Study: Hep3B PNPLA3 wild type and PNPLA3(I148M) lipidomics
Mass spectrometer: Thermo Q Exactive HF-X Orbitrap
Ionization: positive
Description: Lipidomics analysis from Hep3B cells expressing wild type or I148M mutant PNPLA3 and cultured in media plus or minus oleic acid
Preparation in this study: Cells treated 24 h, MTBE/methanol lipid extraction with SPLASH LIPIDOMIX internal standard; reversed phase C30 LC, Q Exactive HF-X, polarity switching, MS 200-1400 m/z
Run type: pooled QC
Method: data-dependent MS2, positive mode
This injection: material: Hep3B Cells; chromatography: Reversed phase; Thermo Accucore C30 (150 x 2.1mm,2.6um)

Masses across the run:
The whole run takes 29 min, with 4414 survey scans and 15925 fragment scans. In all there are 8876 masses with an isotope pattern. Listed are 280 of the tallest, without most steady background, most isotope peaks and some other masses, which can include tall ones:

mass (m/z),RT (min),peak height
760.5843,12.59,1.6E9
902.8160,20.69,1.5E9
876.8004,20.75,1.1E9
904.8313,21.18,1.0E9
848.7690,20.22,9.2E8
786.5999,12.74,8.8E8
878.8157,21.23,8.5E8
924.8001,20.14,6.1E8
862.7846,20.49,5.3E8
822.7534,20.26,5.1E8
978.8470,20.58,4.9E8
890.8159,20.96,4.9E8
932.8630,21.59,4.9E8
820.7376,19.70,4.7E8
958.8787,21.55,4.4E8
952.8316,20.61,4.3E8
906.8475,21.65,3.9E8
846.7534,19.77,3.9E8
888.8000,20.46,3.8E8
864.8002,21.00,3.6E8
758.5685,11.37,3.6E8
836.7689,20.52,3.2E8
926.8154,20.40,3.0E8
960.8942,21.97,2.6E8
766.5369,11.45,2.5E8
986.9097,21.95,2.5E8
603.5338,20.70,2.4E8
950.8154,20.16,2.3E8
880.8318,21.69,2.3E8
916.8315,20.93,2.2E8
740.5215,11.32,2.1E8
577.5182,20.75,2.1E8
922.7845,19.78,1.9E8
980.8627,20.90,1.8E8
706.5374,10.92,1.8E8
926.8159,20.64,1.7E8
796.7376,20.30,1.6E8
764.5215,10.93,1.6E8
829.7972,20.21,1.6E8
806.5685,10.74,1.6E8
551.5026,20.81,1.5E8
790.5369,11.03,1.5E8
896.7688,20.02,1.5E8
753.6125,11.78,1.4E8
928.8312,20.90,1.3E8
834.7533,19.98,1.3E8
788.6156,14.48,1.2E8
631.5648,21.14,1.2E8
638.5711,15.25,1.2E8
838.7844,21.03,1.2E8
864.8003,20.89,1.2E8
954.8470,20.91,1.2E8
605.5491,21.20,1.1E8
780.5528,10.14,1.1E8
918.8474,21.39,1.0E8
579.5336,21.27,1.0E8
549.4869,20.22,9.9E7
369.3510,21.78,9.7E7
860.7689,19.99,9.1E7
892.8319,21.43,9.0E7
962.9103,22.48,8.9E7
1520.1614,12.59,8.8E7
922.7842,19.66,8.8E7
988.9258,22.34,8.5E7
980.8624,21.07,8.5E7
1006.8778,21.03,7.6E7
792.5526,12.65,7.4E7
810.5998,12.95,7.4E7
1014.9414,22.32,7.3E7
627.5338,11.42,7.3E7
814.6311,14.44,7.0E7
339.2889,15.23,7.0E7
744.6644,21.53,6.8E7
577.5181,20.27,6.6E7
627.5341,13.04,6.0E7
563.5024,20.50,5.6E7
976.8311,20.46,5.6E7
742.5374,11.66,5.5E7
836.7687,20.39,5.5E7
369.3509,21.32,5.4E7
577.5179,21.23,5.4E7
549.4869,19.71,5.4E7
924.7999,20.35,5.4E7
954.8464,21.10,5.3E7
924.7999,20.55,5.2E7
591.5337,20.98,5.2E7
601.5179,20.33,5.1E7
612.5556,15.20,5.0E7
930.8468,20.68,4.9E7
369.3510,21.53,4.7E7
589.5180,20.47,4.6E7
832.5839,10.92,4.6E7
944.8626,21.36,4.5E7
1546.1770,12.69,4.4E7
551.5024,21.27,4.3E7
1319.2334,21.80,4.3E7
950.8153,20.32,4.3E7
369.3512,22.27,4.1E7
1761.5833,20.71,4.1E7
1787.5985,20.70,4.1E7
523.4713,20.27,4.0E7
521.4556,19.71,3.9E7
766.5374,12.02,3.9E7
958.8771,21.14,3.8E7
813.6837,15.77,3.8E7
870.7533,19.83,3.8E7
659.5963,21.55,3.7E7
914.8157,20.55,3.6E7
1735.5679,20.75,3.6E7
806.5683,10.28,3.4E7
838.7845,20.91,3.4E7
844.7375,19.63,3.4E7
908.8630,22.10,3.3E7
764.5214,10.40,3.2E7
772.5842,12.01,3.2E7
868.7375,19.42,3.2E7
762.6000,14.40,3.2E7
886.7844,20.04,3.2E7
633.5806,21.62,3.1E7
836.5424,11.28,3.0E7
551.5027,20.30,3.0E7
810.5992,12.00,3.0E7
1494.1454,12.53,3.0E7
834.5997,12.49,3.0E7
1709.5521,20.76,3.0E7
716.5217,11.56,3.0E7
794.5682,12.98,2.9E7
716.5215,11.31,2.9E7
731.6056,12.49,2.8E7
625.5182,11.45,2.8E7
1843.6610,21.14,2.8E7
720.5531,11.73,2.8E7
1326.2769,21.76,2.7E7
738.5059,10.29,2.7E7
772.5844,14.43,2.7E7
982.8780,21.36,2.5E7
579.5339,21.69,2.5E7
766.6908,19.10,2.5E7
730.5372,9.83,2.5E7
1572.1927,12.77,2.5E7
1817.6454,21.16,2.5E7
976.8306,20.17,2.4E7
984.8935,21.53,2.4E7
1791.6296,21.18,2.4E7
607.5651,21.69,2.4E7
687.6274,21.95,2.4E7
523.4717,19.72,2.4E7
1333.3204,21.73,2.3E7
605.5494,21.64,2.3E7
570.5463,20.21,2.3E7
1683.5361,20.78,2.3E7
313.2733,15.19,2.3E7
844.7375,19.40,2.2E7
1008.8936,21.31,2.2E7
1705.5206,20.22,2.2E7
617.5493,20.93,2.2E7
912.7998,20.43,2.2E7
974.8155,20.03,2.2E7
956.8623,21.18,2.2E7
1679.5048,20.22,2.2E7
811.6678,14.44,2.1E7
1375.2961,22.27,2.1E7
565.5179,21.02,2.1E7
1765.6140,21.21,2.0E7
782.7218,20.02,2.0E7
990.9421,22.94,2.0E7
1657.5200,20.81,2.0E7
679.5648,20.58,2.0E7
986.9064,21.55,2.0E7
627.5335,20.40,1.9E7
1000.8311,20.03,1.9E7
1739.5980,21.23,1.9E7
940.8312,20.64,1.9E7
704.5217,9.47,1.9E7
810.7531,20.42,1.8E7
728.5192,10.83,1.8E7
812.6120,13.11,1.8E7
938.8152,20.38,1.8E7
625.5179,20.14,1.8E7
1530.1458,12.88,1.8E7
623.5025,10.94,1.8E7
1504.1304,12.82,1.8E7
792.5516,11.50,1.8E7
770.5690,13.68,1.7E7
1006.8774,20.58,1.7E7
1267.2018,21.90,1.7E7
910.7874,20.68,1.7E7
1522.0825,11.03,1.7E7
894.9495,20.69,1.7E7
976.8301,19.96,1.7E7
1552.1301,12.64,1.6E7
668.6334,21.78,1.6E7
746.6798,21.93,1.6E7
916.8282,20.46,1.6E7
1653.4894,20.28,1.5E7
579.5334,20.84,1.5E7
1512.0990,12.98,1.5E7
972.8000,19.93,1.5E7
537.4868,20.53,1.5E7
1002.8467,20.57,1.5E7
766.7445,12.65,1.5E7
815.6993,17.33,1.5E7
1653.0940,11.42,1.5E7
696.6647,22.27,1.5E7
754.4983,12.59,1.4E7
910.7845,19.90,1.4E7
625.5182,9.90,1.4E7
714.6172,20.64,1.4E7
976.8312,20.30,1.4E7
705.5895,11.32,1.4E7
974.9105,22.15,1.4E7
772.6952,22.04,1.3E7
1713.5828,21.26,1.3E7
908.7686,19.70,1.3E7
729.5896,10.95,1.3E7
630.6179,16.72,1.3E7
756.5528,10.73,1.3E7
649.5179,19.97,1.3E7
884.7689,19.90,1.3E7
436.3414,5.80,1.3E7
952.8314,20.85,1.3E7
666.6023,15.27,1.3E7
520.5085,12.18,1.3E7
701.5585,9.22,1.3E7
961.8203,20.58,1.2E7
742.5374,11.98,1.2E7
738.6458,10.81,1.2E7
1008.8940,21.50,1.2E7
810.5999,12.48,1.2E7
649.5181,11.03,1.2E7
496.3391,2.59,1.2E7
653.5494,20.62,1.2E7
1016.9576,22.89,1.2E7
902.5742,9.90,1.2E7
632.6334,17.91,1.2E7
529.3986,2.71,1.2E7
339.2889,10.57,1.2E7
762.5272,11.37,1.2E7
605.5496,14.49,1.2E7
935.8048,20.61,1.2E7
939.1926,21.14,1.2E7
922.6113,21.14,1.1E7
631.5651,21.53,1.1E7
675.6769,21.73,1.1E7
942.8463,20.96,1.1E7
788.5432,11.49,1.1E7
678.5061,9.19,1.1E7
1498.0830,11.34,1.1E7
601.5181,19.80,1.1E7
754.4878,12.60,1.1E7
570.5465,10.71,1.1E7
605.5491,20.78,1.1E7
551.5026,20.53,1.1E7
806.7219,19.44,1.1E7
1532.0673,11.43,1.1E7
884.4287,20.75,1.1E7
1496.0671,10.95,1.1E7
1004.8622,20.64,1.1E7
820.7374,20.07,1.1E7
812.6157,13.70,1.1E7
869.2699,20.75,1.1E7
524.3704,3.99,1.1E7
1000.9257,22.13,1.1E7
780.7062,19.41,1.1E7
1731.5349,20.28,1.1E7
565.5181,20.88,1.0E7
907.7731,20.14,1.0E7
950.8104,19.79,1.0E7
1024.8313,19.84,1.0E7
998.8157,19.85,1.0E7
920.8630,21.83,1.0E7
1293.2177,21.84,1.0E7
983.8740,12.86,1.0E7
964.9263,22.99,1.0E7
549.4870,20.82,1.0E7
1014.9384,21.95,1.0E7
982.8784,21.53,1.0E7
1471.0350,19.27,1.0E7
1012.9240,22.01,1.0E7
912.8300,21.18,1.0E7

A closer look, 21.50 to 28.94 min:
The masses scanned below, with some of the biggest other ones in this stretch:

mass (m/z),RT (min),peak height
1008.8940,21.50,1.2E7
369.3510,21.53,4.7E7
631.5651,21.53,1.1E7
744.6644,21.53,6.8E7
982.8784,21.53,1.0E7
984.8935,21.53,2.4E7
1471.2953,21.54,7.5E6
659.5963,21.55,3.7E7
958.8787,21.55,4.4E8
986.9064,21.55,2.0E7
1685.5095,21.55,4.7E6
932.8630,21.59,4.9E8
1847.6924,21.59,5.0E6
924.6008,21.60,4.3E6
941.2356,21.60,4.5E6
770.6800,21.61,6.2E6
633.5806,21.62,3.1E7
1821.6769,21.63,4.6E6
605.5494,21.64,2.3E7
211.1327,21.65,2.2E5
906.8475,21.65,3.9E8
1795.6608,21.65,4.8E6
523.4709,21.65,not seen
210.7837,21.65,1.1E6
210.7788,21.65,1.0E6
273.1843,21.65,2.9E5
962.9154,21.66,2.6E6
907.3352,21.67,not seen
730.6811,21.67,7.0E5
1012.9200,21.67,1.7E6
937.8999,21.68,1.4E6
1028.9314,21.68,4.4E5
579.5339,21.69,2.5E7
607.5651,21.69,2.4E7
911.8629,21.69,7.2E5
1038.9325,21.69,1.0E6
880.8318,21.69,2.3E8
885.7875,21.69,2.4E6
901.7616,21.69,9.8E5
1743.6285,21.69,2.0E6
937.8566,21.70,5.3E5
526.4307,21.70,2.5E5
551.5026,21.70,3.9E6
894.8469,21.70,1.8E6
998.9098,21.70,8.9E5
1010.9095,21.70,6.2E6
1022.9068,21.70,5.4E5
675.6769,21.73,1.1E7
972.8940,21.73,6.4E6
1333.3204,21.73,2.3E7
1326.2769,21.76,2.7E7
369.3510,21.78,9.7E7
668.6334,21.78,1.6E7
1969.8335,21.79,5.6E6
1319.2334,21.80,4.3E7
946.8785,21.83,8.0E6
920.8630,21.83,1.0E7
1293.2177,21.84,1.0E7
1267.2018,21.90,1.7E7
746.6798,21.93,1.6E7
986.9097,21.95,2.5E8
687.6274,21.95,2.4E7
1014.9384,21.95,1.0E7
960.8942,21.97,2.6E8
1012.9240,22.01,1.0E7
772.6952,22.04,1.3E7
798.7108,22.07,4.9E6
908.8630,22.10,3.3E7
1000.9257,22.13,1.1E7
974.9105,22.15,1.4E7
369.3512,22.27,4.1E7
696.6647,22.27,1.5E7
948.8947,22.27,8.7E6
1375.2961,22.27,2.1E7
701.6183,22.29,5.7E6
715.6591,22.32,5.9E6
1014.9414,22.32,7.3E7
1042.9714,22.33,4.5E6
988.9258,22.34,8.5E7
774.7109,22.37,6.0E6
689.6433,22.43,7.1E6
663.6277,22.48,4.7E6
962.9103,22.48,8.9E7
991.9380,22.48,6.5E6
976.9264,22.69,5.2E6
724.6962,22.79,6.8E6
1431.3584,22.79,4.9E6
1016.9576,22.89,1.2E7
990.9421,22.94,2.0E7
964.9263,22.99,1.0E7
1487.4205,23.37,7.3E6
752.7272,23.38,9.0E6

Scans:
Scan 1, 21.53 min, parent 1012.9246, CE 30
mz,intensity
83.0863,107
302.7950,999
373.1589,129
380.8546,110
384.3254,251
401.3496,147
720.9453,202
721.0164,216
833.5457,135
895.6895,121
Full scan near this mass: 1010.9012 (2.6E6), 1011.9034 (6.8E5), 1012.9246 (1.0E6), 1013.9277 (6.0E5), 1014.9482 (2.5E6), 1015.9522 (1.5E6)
Ion formula probably C65H122NO6+. Much of the strong signal is not assigned to this ion.

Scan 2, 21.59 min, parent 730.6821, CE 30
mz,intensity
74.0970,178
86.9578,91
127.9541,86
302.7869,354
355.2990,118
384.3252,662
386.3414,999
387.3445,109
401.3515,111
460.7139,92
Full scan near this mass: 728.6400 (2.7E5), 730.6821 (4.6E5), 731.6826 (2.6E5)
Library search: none. No formula scored well.

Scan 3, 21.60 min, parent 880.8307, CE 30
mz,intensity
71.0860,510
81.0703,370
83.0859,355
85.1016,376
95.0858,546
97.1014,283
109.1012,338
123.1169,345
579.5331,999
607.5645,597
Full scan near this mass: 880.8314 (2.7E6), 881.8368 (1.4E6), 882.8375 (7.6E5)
triacylglycerol; TG 52:0; C55H106O6; [M+NH4]+.
Assigned peaks: 123.1169 = C9H15+; 109.1012 = C8H13+; 97.1014 = C7H13+; 95.0858 = C7H11+; 85.1016 = C6H13+; 83.0859 = C6H11+; 81.0703 = C6H9+; 71.0860 = C5H11+

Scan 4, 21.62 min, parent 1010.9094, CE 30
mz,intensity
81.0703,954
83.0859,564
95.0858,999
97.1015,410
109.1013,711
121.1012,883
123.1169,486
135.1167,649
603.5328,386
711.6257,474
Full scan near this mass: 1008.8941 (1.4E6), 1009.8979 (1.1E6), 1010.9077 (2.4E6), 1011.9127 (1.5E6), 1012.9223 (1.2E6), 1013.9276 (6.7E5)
C65H120NO6+; most likely C65H116O6 as [M+NH4]+. No structure assigned.
Assigned peaks: 135.1167 = C10H15+; 123.1169 = C9H15+; 121.1012 = C9H13+; 109.1013 = C8H13+; 97.1015 = C7H13+; 95.0858 = C7H11+; 83.0859 = C6H11+; 81.0703 = C6H9+

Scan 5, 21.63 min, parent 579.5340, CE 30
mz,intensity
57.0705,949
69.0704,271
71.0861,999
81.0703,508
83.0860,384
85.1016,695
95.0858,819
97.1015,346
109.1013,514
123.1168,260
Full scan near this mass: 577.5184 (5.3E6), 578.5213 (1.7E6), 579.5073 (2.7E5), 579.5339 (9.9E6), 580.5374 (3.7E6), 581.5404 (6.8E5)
C37H71O4+; most likely C37H72O5 as [M+H-H2O]+. No structure assigned. Class: Glycerolipids.
Assigned peaks: 123.1168 = C9H15+; 109.1013 = C8H13+; 97.1015 = C7H13+; 95.0858 = C7H11+; 85.1016 = C6H13+; 83.0860 = C6H11+; 81.0703 = C6H9+; 71.0861 = C5H11+; 69.0704 = C5H9+; 57.0705 = C4H9+

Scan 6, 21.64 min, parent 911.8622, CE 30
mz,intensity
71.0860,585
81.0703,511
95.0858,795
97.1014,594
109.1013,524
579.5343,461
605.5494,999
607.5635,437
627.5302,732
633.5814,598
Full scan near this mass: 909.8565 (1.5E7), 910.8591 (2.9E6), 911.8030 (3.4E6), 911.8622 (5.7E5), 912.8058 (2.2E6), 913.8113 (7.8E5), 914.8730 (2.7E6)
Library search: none. No formula scored well. The spectrum may be mixed.

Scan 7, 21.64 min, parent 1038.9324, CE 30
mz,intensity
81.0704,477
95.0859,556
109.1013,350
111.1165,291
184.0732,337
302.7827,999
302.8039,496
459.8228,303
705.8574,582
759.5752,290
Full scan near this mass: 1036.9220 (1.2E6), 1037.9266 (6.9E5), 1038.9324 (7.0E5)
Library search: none. No formula scored well.

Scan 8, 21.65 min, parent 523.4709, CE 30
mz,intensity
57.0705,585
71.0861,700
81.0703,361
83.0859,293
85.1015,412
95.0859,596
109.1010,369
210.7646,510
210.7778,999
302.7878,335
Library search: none. No formula scored well.

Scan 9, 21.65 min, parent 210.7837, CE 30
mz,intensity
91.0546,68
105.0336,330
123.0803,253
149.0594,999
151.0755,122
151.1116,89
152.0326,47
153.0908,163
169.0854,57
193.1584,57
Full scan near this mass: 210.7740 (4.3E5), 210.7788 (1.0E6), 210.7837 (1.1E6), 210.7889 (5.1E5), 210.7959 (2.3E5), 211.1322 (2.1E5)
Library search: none. No formula scored well. The spectrum may be mixed.

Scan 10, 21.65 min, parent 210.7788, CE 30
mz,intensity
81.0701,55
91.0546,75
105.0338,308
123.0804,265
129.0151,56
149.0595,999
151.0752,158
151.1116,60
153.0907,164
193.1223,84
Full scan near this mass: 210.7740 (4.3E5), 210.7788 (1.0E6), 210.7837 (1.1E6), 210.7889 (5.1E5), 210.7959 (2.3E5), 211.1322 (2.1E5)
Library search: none. No formula scored well. The spectrum may be mixed.

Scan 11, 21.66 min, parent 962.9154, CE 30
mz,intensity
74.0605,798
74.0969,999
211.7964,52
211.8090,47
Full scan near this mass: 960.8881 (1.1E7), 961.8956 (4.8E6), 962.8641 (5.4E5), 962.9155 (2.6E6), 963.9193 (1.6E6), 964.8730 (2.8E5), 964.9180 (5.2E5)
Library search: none. No formula scored well.

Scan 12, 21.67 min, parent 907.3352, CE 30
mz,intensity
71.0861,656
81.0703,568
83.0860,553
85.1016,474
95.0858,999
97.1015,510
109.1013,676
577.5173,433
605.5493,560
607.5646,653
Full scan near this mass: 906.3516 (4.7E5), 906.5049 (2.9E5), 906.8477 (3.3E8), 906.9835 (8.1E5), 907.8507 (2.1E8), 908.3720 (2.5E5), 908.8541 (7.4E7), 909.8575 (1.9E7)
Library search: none. No formula scored well.

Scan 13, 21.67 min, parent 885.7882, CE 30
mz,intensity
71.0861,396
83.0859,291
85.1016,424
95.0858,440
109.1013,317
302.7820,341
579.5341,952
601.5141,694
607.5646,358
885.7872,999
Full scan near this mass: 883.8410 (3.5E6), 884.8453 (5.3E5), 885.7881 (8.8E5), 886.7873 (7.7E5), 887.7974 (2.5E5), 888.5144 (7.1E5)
Elutes with scan 3, and the two masses fit one molecule, C55H106O6, as [M+NH4]+ there and [M+Na]+ here. So this ion is probably C55H106NaO6+.
Assigned peaks: 885.7872 = C55H106NaO6+ (precursor); 607.5646 = C37H76NaO4+; 579.5341 = C35H72NaO4+; 109.1013 = C8H13+; 95.0858 = C7H11+; 85.1016 = C6H13+; 83.0859 = C6H11+; 71.0861 = C5H11+

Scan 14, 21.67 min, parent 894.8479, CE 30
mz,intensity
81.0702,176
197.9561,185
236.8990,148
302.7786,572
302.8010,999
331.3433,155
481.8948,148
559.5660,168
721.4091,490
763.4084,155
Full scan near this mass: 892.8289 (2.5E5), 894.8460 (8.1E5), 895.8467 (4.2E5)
Ion formula probably C56H112NO6+. This scan alone may not settle the call. Much of the strong signal is not assigned to this ion.

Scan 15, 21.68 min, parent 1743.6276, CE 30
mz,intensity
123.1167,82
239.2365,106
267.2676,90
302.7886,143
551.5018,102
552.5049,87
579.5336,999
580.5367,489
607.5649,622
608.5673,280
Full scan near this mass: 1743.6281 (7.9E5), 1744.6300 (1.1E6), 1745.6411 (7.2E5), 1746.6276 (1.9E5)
Elutes with scan 3, and together they fit one molecule, C55H106O6, as [M+NH4]+ there and [2M+NH4]+ here. The ion is then C110H216NO12+.

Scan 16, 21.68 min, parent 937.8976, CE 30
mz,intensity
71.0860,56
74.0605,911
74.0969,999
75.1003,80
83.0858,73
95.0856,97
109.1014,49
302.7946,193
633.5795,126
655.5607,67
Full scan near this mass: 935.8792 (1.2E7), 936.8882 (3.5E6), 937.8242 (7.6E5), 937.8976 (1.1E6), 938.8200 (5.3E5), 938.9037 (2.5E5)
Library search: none. No formula scored well.

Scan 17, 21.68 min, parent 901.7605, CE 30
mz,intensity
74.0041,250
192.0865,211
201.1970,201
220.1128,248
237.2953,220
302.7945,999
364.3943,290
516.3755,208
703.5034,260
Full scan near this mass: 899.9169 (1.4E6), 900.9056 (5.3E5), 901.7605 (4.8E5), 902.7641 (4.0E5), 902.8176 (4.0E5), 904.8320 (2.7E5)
Elutes with scan 3, and the two masses fit one molecule, C55H106O6, as [M+NH4]+ there and [M+K]+ here. That would make the ion C55H106KO6+.

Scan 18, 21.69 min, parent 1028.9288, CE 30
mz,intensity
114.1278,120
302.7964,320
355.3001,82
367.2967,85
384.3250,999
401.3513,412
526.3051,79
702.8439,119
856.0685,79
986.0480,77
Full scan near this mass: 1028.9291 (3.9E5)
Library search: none. No formula scored well.

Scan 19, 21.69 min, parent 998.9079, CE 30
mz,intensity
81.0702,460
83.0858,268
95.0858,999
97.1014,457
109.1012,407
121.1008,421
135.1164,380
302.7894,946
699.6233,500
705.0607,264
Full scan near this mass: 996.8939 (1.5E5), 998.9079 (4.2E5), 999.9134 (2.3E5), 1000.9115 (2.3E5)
C64H120NO6+; most likely C64H116O6 as [M+NH4]+. No structure assigned. This scan alone may not settle the call.
Assigned peaks: 135.1164 = C10H15+; 121.1008 = C9H13+; 109.1012 = C8H13+; 97.1014 = C7H13+; 95.0858 = C7H11+; 83.0858 = C6H11+; 81.0702 = C6H9+

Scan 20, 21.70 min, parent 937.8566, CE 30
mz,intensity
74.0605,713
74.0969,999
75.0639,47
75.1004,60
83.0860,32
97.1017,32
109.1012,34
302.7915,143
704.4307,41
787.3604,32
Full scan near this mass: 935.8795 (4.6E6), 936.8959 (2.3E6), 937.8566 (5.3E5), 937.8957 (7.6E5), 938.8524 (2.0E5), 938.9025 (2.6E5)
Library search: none. No formula scored well. The spectrum may be mixed.

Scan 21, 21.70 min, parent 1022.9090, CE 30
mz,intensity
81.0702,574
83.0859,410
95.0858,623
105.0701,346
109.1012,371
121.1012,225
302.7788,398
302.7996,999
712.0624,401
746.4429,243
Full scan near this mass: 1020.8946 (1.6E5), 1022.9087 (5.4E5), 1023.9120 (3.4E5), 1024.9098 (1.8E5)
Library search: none. No formula scored well.

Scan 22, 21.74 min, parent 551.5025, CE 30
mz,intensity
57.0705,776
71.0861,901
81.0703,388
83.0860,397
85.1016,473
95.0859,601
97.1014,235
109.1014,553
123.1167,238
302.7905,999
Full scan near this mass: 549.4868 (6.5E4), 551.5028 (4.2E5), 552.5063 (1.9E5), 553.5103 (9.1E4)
Composition C35H67O4+; not identified further.
Assigned peaks: 123.1167 = C9H15+; 109.1014 = C8H13+; 97.1014 = C7H13+; 95.0859 = C7H11+; 85.1016 = C6H13+; 83.0860 = C6H11+; 81.0703 = C6H9+; 71.0861 = C5H11+; 57.0705 = C4H9+

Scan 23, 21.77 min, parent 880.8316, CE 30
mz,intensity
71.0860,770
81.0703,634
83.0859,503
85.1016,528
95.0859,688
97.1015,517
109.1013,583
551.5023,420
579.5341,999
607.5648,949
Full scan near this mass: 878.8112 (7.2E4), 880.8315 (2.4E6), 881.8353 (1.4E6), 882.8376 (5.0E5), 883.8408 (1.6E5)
Level 3: TG 52:0 | C55H106O6 | [M+NH4]+.
Assigned peaks: 109.1013 = C8H13+; 97.1015 = C7H13+; 95.0859 = C7H11+; 85.1016 = C6H13+; 83.0859 = C6H11+; 81.0703 = C6H9+; 71.0860 = C5H11+

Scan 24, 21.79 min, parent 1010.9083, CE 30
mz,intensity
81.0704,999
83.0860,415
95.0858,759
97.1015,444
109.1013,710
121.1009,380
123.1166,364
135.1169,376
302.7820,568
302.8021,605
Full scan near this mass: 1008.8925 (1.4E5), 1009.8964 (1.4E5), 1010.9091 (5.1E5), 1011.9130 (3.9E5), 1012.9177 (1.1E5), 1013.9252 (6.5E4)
C65H120NO6+; most likely C65H116O6 as [M+NH4]+. No structure assigned.
Assigned peaks: 135.1169 = C10H15+; 123.1166 = C9H15+; 121.1009 = C9H13+; 109.1013 = C8H13+; 97.1015 = C7H13+; 95.0858 = C7H11+; 83.0860 = C6H11+; 81.0704 = C6H9+

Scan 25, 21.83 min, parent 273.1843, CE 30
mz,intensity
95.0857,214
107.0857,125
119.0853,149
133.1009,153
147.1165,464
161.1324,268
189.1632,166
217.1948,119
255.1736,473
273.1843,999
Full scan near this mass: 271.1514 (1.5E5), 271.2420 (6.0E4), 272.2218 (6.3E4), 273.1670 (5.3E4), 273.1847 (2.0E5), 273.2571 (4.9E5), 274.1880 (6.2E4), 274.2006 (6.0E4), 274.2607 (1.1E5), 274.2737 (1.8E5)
Composition C18H25O2+; not identified further. The spectrum may be mixed.
Assigned peaks: 273.1843 = C18H25O2+ (precursor); 217.1948 = C16H25+ (C2O2 lost); 189.1632 = C14H21+ (C4H4O2 lost); 161.1324 = C12H17+ (C6H8O2 lost); 147.1165 = C11H15+ (C7H10O2 lost); 133.1009 = C10H13+ (C8H12O2 lost); 119.0853 = C9H11+ (C9H14O2 lost); 107.0857 = C8H11+ (C10H14O2 lost); 95.0857 = C7H11+ (C11H14O2 lost)

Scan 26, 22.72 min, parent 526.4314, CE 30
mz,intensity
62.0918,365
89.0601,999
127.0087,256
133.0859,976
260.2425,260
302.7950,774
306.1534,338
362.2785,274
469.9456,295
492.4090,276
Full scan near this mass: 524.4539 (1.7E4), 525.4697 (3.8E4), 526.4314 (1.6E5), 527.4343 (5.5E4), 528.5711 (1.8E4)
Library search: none. No formula scored well.

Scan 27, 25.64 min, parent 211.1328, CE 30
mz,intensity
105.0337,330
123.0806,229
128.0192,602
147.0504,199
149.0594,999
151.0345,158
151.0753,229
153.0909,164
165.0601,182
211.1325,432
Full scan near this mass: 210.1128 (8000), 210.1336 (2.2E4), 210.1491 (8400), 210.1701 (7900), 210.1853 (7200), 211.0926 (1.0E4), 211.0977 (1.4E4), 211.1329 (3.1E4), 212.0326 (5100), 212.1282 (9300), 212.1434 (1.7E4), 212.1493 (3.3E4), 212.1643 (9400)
Ion formula probably C12H19O3+. This spectrum alone may not be enough to confirm it. The spectrum may be mixed.
Assigned peaks: 211.1325 = C12H19O3+ (precursor); 153.0909 = C9H13O2+ (C3H6O lost); 151.0753 = C9H11O2+ (C3H8O lost); 149.0594 = C9H9O2+; 123.0806 = C8H11O+ (C4H8O2 lost); 105.0337 = C7H5O+

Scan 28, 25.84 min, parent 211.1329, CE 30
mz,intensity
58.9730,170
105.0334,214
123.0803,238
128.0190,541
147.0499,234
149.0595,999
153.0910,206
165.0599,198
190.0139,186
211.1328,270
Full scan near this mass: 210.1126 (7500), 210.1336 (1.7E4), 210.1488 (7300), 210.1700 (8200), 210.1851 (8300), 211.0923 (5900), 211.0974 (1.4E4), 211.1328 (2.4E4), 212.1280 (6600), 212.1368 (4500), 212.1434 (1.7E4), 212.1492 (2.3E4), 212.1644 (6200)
Ion formula probably C12H19O3+. The spectrum may be mixed.
Assigned peaks: 211.1328 = C12H19O3+ (precursor); 153.0910 = C9H13O2+ (C3H6O lost); 149.0595 = C9H9O2+; 123.0803 = C8H11O+ (C4H8O2 lost); 105.0334 = C7H5O+

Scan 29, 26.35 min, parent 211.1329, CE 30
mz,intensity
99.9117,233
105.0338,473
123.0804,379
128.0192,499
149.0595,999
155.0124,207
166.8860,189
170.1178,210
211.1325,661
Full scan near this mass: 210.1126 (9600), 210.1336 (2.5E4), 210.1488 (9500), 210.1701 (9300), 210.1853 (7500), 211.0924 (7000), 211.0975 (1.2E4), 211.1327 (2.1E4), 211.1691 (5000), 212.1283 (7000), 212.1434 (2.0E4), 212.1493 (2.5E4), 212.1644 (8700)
Ion formula probably C12H19O3+. This spectrum alone may not be enough to confirm it. The spectrum may be mixed.
Assigned peaks: 211.1325 = C12H19O3+ (precursor); 149.0595 = C9H9O2+; 123.0804 = C8H11O+ (C4H8O2 lost); 105.0338 = C7H5O+

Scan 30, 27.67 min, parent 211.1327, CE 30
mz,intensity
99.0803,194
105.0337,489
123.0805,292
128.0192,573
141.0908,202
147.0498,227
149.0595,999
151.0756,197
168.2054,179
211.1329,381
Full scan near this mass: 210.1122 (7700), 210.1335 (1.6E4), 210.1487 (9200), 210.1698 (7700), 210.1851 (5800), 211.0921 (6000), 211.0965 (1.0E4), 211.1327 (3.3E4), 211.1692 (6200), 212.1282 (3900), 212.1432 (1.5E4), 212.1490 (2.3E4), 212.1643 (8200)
Composition C12H19O3+; not identified further.
Assigned peaks: 211.1329 = C12H19O3+ (precursor); 151.0756 = C9H11O2+ (C3H8O lost); 149.0595 = C9H9O2+; 141.0908 = C8H13O2+ (C4H6O lost); 123.0805 = C8H11O+ (C4H8O2 lost); 105.0337 = C7H5O+; 99.0803 = C6H11O+ (C6H8O2 lost)

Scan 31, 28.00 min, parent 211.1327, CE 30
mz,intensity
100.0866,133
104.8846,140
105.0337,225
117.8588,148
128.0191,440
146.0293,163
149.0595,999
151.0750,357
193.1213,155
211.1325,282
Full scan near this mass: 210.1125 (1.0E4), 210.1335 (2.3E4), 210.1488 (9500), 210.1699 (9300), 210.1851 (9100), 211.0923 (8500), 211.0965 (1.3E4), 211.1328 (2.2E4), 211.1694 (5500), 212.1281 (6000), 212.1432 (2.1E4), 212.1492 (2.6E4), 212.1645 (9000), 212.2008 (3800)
Ion formula probably C12H19O3+. This spectrum alone may not be enough to confirm it. The spectrum may be mixed.
Assigned peaks: 211.1325 = C12H19O3+ (precursor); 151.0750 = C9H11O2+ (C3H8O lost); 149.0595 = C9H9O2+; 105.0337 = C7H5O+

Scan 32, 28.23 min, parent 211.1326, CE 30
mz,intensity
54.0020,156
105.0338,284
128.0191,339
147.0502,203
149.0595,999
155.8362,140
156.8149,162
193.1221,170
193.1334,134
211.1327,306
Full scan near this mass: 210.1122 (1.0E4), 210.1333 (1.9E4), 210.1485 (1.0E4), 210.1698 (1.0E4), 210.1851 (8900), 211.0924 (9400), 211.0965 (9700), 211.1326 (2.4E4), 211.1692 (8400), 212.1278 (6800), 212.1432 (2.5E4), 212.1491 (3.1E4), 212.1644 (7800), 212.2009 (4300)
C12H19O3+; most likely C12H18O3 as [M+H]+. No structure assigned. The spectrum may be mixed.
Assigned peaks: 211.1327 = C12H19O3+ (precursor); 193.1221 = C12H17O2+ (H2O lost); 149.0595 = C9H9O2+; 105.0338 = C7H5O+

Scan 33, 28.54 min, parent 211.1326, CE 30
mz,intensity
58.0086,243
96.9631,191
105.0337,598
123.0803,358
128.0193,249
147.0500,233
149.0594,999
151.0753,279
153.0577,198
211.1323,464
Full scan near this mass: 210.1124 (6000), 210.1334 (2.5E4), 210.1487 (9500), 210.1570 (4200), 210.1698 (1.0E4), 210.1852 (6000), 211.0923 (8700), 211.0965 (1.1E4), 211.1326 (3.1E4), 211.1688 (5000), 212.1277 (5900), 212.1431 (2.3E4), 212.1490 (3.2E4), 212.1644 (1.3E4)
Composition C12H19O3+; not identified further.
Assigned peaks: 211.1323 = C12H19O3+ (precursor); 151.0753 = C9H11O2+ (C3H8O lost); 149.0594 = C9H9O2+; 123.0803 = C8H11O+ (C4H8O2 lost); 105.0337 = C7H5O+

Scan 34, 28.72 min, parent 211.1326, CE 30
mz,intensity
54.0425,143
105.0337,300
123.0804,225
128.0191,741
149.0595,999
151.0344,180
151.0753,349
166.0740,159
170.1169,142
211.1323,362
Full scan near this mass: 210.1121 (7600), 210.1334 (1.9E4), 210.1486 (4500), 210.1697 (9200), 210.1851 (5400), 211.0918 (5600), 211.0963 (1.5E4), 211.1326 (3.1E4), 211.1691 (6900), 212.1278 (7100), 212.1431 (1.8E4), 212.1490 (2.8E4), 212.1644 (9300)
Ion formula probably C12H19O3+. This spectrum alone may not be enough to confirm it. The spectrum may be mixed.
Assigned peaks: 211.1323 = C12H19O3+ (precursor); 151.0753 = C9H11O2+ (C3H8O lost); 149.0595 = C9H9O2+; 123.0804 = C8H11O+ (C4H8O2 lost); 105.0337 = C7H5O+

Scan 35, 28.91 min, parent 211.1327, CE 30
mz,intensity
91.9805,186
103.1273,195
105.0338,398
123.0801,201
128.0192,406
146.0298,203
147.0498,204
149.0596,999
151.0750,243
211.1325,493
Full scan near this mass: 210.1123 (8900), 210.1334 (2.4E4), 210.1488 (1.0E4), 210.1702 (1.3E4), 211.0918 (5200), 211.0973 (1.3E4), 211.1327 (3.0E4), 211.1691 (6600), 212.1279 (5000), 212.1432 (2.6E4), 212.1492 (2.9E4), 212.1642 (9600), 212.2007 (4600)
Composition C12H19O3+; not identified further.
Assigned peaks: 211.1325 = C12H19O3+ (precursor); 151.0750 = C9H11O2+ (C3H8O lost); 149.0596 = C9H9O2+; 123.0801 = C8H11O+ (C4H8O2 lost); 105.0338 = C7H5O+

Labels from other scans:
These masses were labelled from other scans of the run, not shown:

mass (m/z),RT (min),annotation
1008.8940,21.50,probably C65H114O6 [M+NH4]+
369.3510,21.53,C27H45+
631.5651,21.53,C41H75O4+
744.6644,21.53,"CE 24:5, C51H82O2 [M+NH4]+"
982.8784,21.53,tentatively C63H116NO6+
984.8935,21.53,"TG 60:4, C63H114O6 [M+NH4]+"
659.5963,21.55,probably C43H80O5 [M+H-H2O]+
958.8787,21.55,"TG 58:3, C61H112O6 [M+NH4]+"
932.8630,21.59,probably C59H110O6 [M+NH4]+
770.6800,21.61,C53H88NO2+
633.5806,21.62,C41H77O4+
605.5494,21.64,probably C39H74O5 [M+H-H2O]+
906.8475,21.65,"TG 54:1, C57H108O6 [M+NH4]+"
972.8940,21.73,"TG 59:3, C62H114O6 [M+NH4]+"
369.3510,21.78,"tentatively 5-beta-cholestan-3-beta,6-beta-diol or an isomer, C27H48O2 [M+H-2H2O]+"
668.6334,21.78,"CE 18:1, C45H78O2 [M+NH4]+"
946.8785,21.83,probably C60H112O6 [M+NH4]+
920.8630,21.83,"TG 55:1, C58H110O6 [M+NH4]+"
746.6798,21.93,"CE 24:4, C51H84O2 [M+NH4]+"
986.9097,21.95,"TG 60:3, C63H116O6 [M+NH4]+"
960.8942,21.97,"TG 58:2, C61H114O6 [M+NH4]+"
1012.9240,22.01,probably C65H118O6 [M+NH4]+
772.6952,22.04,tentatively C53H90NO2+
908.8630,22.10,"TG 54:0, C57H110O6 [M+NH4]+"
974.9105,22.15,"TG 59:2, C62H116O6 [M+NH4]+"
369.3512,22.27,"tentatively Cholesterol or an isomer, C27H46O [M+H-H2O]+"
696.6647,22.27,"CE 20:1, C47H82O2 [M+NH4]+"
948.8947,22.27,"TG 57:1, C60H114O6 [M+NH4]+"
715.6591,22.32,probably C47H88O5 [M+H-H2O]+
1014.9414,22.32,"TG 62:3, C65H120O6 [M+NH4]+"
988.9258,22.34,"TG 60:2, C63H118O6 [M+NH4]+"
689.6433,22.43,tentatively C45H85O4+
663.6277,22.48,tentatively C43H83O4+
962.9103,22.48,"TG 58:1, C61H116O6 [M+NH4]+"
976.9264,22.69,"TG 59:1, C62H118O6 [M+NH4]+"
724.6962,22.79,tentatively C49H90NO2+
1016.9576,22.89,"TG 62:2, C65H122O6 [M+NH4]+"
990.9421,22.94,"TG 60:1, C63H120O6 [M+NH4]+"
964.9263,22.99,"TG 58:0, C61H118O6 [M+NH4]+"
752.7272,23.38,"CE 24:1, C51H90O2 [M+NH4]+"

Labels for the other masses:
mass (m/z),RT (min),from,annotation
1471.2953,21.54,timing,probably [2M+NH4]+ of the molecule that gives 744.6644 (CE 24:5)
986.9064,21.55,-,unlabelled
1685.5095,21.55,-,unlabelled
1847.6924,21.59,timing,probably [2M+NH4]+ of the molecule that gives 932.8630 (C59H110O6)
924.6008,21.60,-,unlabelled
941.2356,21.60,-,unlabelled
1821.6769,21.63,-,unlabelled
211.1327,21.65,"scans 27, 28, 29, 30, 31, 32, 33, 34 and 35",probably C12H18O3 [M+H]+ (the spectrum may be mixed)
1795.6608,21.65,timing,probably [2M+NH4]+ of the molecule that gives 906.8475 (TG 54:1)
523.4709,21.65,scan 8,unlabelled
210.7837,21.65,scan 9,unlabelled
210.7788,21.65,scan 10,unlabelled
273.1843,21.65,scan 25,C18H25O2+ (the spectrum may be mixed)
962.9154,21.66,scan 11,unlabelled
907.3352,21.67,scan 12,unlabelled
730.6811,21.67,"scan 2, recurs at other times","unlabelled (perhaps background, or a peak's tail)"
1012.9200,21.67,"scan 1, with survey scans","probably an isotope peak of 1010.9095, and not the ion that its scan alone suggests"
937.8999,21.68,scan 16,unlabelled
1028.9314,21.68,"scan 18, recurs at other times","unlabelled (perhaps background, or a peak's tail)"
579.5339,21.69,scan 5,probably C37H72O5 [M+H-H2O]+
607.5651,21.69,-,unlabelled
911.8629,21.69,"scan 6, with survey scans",probably an isotope peak of 906.8475
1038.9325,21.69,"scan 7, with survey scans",probably an isotope peak of 1036.9242
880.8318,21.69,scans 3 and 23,"TG 52:0, C55H106O6 [M+NH4]+"
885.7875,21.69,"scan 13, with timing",probably [M+Na]+ of the molecule that gives 880.8318 (TG 52:0)
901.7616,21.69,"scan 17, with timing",probably [M+K]+ of the molecule that gives 880.8318 (TG 52:0)
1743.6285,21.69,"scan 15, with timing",probably [2M+NH4]+ of the molecule that gives 880.8318 (TG 52:0)
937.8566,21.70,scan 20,unlabelled
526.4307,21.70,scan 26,unlabelled
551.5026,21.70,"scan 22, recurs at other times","C35H67O4+ (perhaps background, or a peak's tail)"
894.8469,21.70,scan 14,tentatively C56H112NO6+ (the spectrum may be mixed)
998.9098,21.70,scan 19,probably C64H116O6 [M+NH4]+
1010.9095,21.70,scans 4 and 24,probably C65H116O6 [M+NH4]+
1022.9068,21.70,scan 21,unlabelled
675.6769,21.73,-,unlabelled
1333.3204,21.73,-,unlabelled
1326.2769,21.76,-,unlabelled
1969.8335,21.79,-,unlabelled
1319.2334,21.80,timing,probably [2M+NH4]+ of the molecule that gives 668.6334 (CE 18:1)
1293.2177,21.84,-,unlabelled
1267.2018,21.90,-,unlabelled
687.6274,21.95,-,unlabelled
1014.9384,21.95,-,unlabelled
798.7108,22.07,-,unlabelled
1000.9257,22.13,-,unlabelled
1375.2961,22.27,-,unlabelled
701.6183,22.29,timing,probably [M+Na]+ of the molecule that gives 696.6647 (CE 20:1)
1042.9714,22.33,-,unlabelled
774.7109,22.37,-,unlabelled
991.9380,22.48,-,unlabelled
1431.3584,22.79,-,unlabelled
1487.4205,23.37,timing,probably [2M+NH4]+ of the molecule that gives 752.7272 (CE 24:1)

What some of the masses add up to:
- At 21.53 min, 2 masses probably come from one molecule, CE 24:5 (C51H82O2): 744.6644 [M+NH4]+ and 1471.2953 [2M+NH4]+.
- At 21.59 min, 2 masses probably come from one molecule, C59H110O6: 932.8630 [M+NH4]+ and 1847.6924 [2M+NH4]+.
- At 21.65 min, 2 masses probably come from one molecule, TG 54:1 (C57H108O6): 906.8475 [M+NH4]+ and 1795.6608 [2M+NH4]+.
- At 21.69 min, 4 masses probably come from one molecule, TG 52:0 (C55H106O6): 880.8318 [M+NH4]+, 885.7875 [M+Na]+, 901.7616 [M+K]+ and 1743.6285 [2M+NH4]+.
- At 21.78 min, 2 masses probably come from one molecule, CE 18:1 (C45H78O2): 668.6334 [M+NH4]+ and 1319.2334 [2M+NH4]+.
- At 22.27 min, 2 masses probably come from one molecule, CE 20:1 (C47H82O2): 696.6647 [M+NH4]+ and 701.6183 [M+Na]+.
- At 23.38 min, 2 masses probably come from one molecule, CE 24:1 (C51H90O2): 752.7272 [M+NH4]+ and 1487.4205 [2M+NH4]+.